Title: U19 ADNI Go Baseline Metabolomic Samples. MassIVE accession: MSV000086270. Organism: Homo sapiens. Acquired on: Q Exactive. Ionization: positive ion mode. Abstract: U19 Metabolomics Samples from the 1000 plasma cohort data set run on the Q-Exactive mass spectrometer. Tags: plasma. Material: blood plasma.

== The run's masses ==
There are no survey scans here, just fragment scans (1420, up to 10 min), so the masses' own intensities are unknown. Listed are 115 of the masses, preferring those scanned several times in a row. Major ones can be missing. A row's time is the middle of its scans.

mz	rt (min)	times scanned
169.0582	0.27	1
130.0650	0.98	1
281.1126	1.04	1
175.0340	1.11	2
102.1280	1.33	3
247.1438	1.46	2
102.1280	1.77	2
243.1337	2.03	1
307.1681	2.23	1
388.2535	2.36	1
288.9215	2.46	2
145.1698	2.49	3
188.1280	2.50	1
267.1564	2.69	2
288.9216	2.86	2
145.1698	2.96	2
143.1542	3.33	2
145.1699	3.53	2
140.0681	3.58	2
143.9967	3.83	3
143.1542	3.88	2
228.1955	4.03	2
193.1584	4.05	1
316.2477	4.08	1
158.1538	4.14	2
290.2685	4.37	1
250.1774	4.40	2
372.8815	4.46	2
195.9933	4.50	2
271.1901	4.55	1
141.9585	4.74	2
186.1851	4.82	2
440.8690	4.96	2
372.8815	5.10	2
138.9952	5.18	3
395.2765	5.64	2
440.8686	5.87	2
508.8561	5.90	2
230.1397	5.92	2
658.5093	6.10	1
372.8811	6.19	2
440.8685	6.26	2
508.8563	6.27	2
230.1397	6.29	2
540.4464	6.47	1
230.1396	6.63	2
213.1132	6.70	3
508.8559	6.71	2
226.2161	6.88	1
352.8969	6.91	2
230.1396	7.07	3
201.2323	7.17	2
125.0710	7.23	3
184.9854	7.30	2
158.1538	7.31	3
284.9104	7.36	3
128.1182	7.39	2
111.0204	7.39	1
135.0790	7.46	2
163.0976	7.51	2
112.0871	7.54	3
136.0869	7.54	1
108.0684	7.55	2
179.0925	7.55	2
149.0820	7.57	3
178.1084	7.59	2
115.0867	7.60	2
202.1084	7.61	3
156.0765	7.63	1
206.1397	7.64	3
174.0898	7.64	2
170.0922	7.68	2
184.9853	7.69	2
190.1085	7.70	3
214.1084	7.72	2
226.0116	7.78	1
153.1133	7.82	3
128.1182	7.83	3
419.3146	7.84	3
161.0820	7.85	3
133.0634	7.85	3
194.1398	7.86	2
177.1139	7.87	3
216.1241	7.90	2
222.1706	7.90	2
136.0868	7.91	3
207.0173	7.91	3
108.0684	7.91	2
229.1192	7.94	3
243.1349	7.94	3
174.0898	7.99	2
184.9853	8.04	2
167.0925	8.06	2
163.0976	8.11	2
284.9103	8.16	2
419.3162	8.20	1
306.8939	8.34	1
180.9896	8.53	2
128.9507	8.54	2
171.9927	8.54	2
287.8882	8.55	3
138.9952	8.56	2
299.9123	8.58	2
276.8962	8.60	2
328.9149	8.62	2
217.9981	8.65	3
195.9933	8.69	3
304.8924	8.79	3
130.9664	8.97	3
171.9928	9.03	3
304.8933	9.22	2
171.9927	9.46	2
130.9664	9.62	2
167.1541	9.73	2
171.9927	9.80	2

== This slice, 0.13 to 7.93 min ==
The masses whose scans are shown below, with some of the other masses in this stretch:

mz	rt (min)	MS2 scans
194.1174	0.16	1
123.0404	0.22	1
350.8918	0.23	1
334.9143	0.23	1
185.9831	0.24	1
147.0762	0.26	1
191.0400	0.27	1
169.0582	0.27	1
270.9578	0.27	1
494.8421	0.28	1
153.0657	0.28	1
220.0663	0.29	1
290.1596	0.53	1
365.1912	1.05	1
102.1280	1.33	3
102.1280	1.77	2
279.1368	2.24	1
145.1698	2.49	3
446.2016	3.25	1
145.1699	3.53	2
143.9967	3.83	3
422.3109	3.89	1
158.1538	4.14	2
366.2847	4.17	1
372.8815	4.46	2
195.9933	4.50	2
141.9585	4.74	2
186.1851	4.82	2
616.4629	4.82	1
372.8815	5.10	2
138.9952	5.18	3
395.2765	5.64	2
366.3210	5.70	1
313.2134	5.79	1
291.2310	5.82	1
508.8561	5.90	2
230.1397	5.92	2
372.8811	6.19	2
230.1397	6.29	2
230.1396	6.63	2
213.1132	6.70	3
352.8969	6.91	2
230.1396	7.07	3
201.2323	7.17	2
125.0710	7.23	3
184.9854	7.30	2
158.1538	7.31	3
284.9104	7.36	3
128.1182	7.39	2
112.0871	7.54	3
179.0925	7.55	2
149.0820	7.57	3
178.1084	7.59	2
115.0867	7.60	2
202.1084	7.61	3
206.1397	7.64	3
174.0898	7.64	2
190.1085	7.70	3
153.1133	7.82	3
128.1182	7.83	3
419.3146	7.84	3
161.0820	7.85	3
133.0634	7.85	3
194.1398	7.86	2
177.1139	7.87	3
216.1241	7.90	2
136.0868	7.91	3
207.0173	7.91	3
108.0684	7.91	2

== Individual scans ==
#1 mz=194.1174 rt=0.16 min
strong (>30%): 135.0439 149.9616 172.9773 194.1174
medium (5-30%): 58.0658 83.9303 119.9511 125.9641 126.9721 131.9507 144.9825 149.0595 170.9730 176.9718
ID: Ion formula probably C11H16NO2+. This scan alone may not settle the call. Much of the strong signal is not assigned to this ion.

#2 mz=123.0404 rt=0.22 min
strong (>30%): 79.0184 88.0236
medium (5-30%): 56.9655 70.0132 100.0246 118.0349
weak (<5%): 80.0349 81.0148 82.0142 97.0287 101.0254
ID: Reads as magnesium adduct ion (MgC4H7N2O+). This scan alone may not settle the call. Estimated probability 0.85.

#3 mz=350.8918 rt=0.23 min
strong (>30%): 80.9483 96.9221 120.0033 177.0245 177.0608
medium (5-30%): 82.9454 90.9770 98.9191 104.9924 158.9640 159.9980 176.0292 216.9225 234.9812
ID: Reads as inorganic or metal-containing ion. Estimated probability 0.80.

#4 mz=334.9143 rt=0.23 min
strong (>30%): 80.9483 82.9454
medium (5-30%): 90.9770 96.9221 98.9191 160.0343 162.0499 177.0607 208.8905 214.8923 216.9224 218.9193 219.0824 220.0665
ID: Reads as inorganic or metal-containing ion. Estimated probability 0.80.

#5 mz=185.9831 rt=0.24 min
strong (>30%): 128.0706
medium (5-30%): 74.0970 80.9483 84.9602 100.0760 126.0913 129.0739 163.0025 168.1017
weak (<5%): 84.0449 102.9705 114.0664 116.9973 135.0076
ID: Reads as inorganic or metal-containing ion. This scan alone may not settle the call. Estimated probability 0.78.

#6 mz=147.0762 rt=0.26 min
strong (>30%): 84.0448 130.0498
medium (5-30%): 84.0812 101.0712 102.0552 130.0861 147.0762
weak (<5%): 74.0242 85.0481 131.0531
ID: [M+H]+, C5H10N2O3, N=C(O)CCC(N)C(=O)O, Glutamine [level 2].
Annotated peaks:
- 147.0762 = C5H11N2O3+ precursor
- 130.0498 = C5H8NO3+
- 102.0552 = C4H8NO2+
- 101.0712 = C4H9N2O+
- 84.0448 = C4H6NO+

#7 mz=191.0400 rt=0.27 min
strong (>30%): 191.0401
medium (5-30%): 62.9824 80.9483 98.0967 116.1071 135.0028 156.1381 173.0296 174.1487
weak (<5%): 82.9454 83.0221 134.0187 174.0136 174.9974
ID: Elutes with scan 6, and together they fit one molecule, C5H10N2O3, as [M+H]+ there and [M+2Na-H]+ here. From this scan alone: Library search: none. No formula scored well. Losses from the precursor: NH3 to 174.0136, H2O to 173.0296.

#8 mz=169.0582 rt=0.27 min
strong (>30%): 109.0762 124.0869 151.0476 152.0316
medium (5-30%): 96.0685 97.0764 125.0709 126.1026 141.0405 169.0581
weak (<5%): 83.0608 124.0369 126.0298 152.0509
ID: Comes out with scan 6, and together they fit one molecule, C5H10N2O3, as [M+H]+ there and [M+Na]+ here. The ion is then C5H10N2NaO3+.

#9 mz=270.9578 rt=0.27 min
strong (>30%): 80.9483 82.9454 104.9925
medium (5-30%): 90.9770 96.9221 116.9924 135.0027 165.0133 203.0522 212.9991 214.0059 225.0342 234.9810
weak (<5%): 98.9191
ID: Reads as inorganic or metal-containing ion. This scan alone may not settle the call. Estimated probability 0.76.

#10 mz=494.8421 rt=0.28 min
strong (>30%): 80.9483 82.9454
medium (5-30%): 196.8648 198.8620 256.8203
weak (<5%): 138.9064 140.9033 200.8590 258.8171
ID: Reads as inorganic or metal-containing ion. Estimated probability 0.80.

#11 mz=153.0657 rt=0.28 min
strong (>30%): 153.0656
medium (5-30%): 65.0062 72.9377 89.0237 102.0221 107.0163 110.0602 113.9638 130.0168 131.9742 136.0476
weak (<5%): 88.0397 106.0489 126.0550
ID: C7H9N2O2+; most likely C7H8N2O2 as [M+H]+. No structure assigned.

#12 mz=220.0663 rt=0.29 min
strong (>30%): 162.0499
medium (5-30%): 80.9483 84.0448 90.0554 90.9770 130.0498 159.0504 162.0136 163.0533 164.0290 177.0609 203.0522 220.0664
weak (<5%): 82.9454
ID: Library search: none. No formula scored well. Losses from the precursor: HNCO to 177.0609. Small ions: 90.0554 C3H8NO2+.

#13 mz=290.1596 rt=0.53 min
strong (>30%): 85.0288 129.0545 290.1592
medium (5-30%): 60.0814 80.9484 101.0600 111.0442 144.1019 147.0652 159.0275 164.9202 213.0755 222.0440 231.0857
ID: acylcarnitine; CAR 6:1;O2; C13H23NO6; [M+H]+.
Annotated peaks:
- 290.1592 = C13H24NO6+ precursor
- 231.0857 = C10H15O6+
- 213.0755 = C10H13O5+
- 147.0652 = C6H11O4+
- 144.1019 = C7H14NO2+
- 129.0545 = C6H9O3+
- 111.0442 = C6H7O2+
- 101.0600 = C5H9O2+
- 85.0288 = C4H5O2+
- 60.0814 = C3H10N+

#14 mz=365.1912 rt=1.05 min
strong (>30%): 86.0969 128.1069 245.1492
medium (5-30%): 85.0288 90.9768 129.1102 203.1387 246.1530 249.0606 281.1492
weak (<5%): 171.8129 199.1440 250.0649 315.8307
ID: C15H29N2O8+; most likely C15H28N2O8 as [M+H]+. No structure assigned. Estimated probability 0.91.
Annotated peaks:
- 281.1492 = C14H21N2O4+
- 249.0606 = C9H13O8+
- 245.1492 = C11H21N2O4+
- 203.1387 = C9H19N2O3+
- 128.1069 = C7H14NO+
- 86.0969 = C5H12N+
- 85.0288 = C4H5O2+

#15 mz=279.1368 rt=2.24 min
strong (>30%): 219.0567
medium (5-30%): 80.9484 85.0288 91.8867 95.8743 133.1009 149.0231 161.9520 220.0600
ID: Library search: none. Formula candidates: C11H23N2O4S+, score 0.54. The first would be C11H22N2O4S as [M+H]+. Assuming C11H23N2O4S+: fragments: 149.0231 C8H5O3+, 133.1009 C10H13+, 85.0288 C4H5O2+.

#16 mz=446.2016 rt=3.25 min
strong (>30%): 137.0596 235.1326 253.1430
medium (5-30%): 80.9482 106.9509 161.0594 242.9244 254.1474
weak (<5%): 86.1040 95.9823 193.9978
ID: C20H32NO10+; most likely C20H28O10 as [M+NH4]+. No structure assigned. Estimated probability 0.96.
Annotated peaks:
- 253.1430 = C14H21O4+
- 235.1326 = C14H19O3+
- 161.0594 = C10H9O2+
- 137.0596 = C8H9O2+

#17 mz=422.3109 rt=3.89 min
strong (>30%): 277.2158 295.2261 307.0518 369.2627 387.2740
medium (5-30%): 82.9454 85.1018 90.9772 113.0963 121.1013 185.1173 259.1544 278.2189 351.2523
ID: C21H44NO7+; most likely C21H40O7 as [M+NH4]+. No structure assigned. Estimated probability 0.94. Likely class: Fatty Acyls.
Annotated peaks:
- 387.2740 = C21H39O6+
- 369.2627 = C21H37O5+
- 351.2523 = C21H35O4+
- 295.2261 = C18H31O3+
- 277.2158 = C18H29O2+
- 185.1173 = C10H17O3+
- 121.1013 = C9H13+
- 113.0963 = C7H13O+
- 85.1018 = C6H13+

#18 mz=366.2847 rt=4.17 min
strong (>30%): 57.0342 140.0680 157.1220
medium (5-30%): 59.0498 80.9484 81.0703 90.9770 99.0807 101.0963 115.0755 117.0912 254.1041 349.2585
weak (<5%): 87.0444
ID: C18H40NO6+; most likely C18H36O6 as [M+NH4]+. No structure assigned. Estimated probability 0.95.
Possible structures for C18H36O6 [M+NH4]+ (probability):
- C=CCOCC(C)OCC(C)OCC(C)OCC(C)OCC(C)O 0.38
- C=CCOC(C)COC(C)COC(C)COC(C)COC(C)CO 0.17
- CC1COC(C)COC(C)COC(C)COC(C)COC(C)CO1 0.16
- none of these 0.29
Annotated peaks:
- 349.2585 = C18H37O6+
- 157.1220 = C9H17O2+
- 117.0912 = C6H13O2+
- 115.0755 = C6H11O2+
- 101.0963 = C6H13O+
- 99.0807 = C6H11O+
- 87.0444 = C4H7O2+
- 81.0703 = C6H9+
- 59.0498 = C3H7O+
- 57.0342 = C3H5O+

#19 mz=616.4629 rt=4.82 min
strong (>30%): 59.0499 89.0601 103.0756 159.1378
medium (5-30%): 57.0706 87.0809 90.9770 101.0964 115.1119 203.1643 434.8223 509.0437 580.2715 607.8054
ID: C30H66NO11+; most likely C30H62O11 as [M+NH4]+. No structure assigned. Estimated probability 0.94. Likely class: Organooxygen compounds.
Annotated peaks:
- 203.1643 = C11H23O3+
- 159.1378 = C9H19O2+
- 115.1119 = C7H15O+
- 103.0756 = C5H11O2+
- 101.0964 = C6H13O+
- 89.0601 = C4H9O2+
- 87.0809 = C5H11O+
- 59.0499 = C3H7O+
- 57.0706 = C4H9+

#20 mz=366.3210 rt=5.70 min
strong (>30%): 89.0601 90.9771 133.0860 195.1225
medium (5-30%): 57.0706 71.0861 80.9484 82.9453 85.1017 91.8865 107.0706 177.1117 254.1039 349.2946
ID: C19H44NO5+; most likely C19H40O5 as [M+NH4]+. No structure assigned. Estimated probability 0.93. Likely class: Organooxygen compounds.
Possible structures for C19H40O5 [M+NH4]+ (probability):
- 2-[2-[2-(2-undecoxyethoxy)ethoxy]ethoxy]ethanol, CCCCCCCCCCCOCCOCCOCCOCCO 0.49
- none of these 0.51
Annotated peaks:
- 349.2946 = C19H41O5+
- 195.1225 = C8H19O5+
- 107.0706 = C4H11O3+
- 85.1017 = C6H13+
- 71.0861 = C5H11+
- 57.0706 = C4H9+

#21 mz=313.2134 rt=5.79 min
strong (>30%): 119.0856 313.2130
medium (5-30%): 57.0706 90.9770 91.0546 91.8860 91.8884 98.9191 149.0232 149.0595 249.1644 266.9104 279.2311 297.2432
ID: Composition C19H30NaO2+; not identified further. Another ion of the same compound would help confirm this. Estimated probability 0.98.
Annotated peaks:
- 313.2130 = C19H30NaO2+ precursor
- 149.0595 = C9H9O2+
- 119.0856 = C9H11+
- 91.0546 = C7H7+
- 57.0706 = C4H9+

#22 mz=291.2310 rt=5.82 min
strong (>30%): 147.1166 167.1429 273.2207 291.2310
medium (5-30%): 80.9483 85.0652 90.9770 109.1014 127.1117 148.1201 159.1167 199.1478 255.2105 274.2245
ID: Composition C19H31O2+; not identified further. Estimated probability 1.00.
Annotated peaks:
- 291.2310 = C19H31O2+ precursor
- 273.2207 = C19H29O+
- 255.2105 = C19H27+
- 167.1429 = C11H19O+
- 159.1167 = C12H15+
- 147.1166 = C11H15+
- 127.1117 = C8H15O+
- 109.1014 = C8H13+
- 85.0652 = C5H9O+

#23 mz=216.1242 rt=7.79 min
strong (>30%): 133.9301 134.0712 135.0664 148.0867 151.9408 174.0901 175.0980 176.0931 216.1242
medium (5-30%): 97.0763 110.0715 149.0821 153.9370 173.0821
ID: Ion formula probably C11H14N5+. This scan alone may not settle the call. Estimated probability 0.85.
Annotated peaks:
- 216.1242 = C11H14N5+ precursor
- 176.0931 = C8H10N5+
- 175.0980 = C9H11N4+
- 174.0901 = C9H10N4+•
- 173.0821 = C9H9N4+
- 149.0821 = C7H9N4+
- 148.0867 = C8H10N3+
- 135.0664 = C6H7N4+
- 134.0712 = C7H8N3+
- 110.0715 = C5H8N3+
- 97.0763 = C5H9N2+

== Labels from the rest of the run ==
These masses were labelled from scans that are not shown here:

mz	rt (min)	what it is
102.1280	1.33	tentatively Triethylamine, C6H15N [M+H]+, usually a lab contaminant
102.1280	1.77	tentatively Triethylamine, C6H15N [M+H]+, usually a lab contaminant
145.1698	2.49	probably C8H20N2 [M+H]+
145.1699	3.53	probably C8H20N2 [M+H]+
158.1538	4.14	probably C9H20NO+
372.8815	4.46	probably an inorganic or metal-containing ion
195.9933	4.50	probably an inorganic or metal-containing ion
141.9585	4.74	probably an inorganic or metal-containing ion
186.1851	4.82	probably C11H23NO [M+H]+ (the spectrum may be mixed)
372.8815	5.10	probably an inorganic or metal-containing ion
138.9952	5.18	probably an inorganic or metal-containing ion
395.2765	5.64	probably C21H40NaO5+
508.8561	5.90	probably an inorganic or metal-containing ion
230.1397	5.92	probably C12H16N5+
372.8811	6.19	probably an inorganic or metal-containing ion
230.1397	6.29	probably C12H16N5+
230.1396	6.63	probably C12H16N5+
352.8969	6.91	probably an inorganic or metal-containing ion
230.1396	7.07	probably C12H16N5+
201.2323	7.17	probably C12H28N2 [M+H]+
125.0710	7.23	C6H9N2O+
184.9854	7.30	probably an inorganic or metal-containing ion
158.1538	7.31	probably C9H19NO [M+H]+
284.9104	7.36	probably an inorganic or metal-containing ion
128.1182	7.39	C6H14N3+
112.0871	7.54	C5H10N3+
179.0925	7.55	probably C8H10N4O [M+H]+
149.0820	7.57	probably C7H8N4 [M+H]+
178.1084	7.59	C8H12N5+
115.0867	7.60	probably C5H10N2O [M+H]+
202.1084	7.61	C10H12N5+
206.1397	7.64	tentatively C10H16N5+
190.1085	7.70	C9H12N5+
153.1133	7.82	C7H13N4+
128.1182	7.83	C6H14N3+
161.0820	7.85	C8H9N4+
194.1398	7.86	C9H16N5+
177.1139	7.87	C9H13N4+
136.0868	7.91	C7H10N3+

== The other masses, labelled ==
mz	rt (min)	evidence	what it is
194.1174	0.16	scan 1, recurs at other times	tentatively C11H16NO2+ (the spectrum may be mixed) (perhaps background, or a peak's tail)
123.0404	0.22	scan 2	probably a magnesium adduct ion
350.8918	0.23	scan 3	probably an inorganic or metal-containing ion
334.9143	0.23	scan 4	probably an inorganic or metal-containing ion
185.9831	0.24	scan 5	probably an inorganic or metal-containing ion
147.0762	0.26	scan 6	putatively Glutamine, C5H10N2O3 [M+H]+
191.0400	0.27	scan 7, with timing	probably [M+2Na-H]+ of the molecule that gives 147.0762 (putatively Glutamine)
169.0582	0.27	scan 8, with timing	probably [M+Na]+ of the molecule that gives 147.0762 (putatively Glutamine)
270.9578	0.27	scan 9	probably an inorganic or metal-containing ion
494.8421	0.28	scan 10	probably an inorganic or metal-containing ion
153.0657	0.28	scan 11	probably C7H8N2O2 [M+H]+
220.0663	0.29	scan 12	not assigned
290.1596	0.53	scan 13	CAR 6:1;O2, C13H23NO6 [M+H]+
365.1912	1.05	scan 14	probably C15H28N2O8 [M+H]+
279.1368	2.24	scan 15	not assigned
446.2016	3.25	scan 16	probably C20H28O10 [M+NH4]+
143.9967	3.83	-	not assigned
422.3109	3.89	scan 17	probably C21H40O7 [M+NH4]+
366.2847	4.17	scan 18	probably C18H36O6 [M+NH4]+
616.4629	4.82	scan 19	probably C30H62O11 [M+NH4]+
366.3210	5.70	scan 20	probably C19H40O5 [M+NH4]+
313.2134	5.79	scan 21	probably C19H30NaO2+
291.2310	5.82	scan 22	C19H31O2+
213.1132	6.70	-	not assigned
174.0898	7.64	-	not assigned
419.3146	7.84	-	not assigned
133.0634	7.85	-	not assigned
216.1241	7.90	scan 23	tentatively C11H14N5+
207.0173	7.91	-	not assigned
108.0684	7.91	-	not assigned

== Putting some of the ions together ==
- At 0.26 min, 3 masses probably come from one molecule, putatively Glutamine (C5H10N2O3): 147.0762 [M+H]+, 169.0582 [M+Na]+ and 191.0400 [M+2Na-H]+.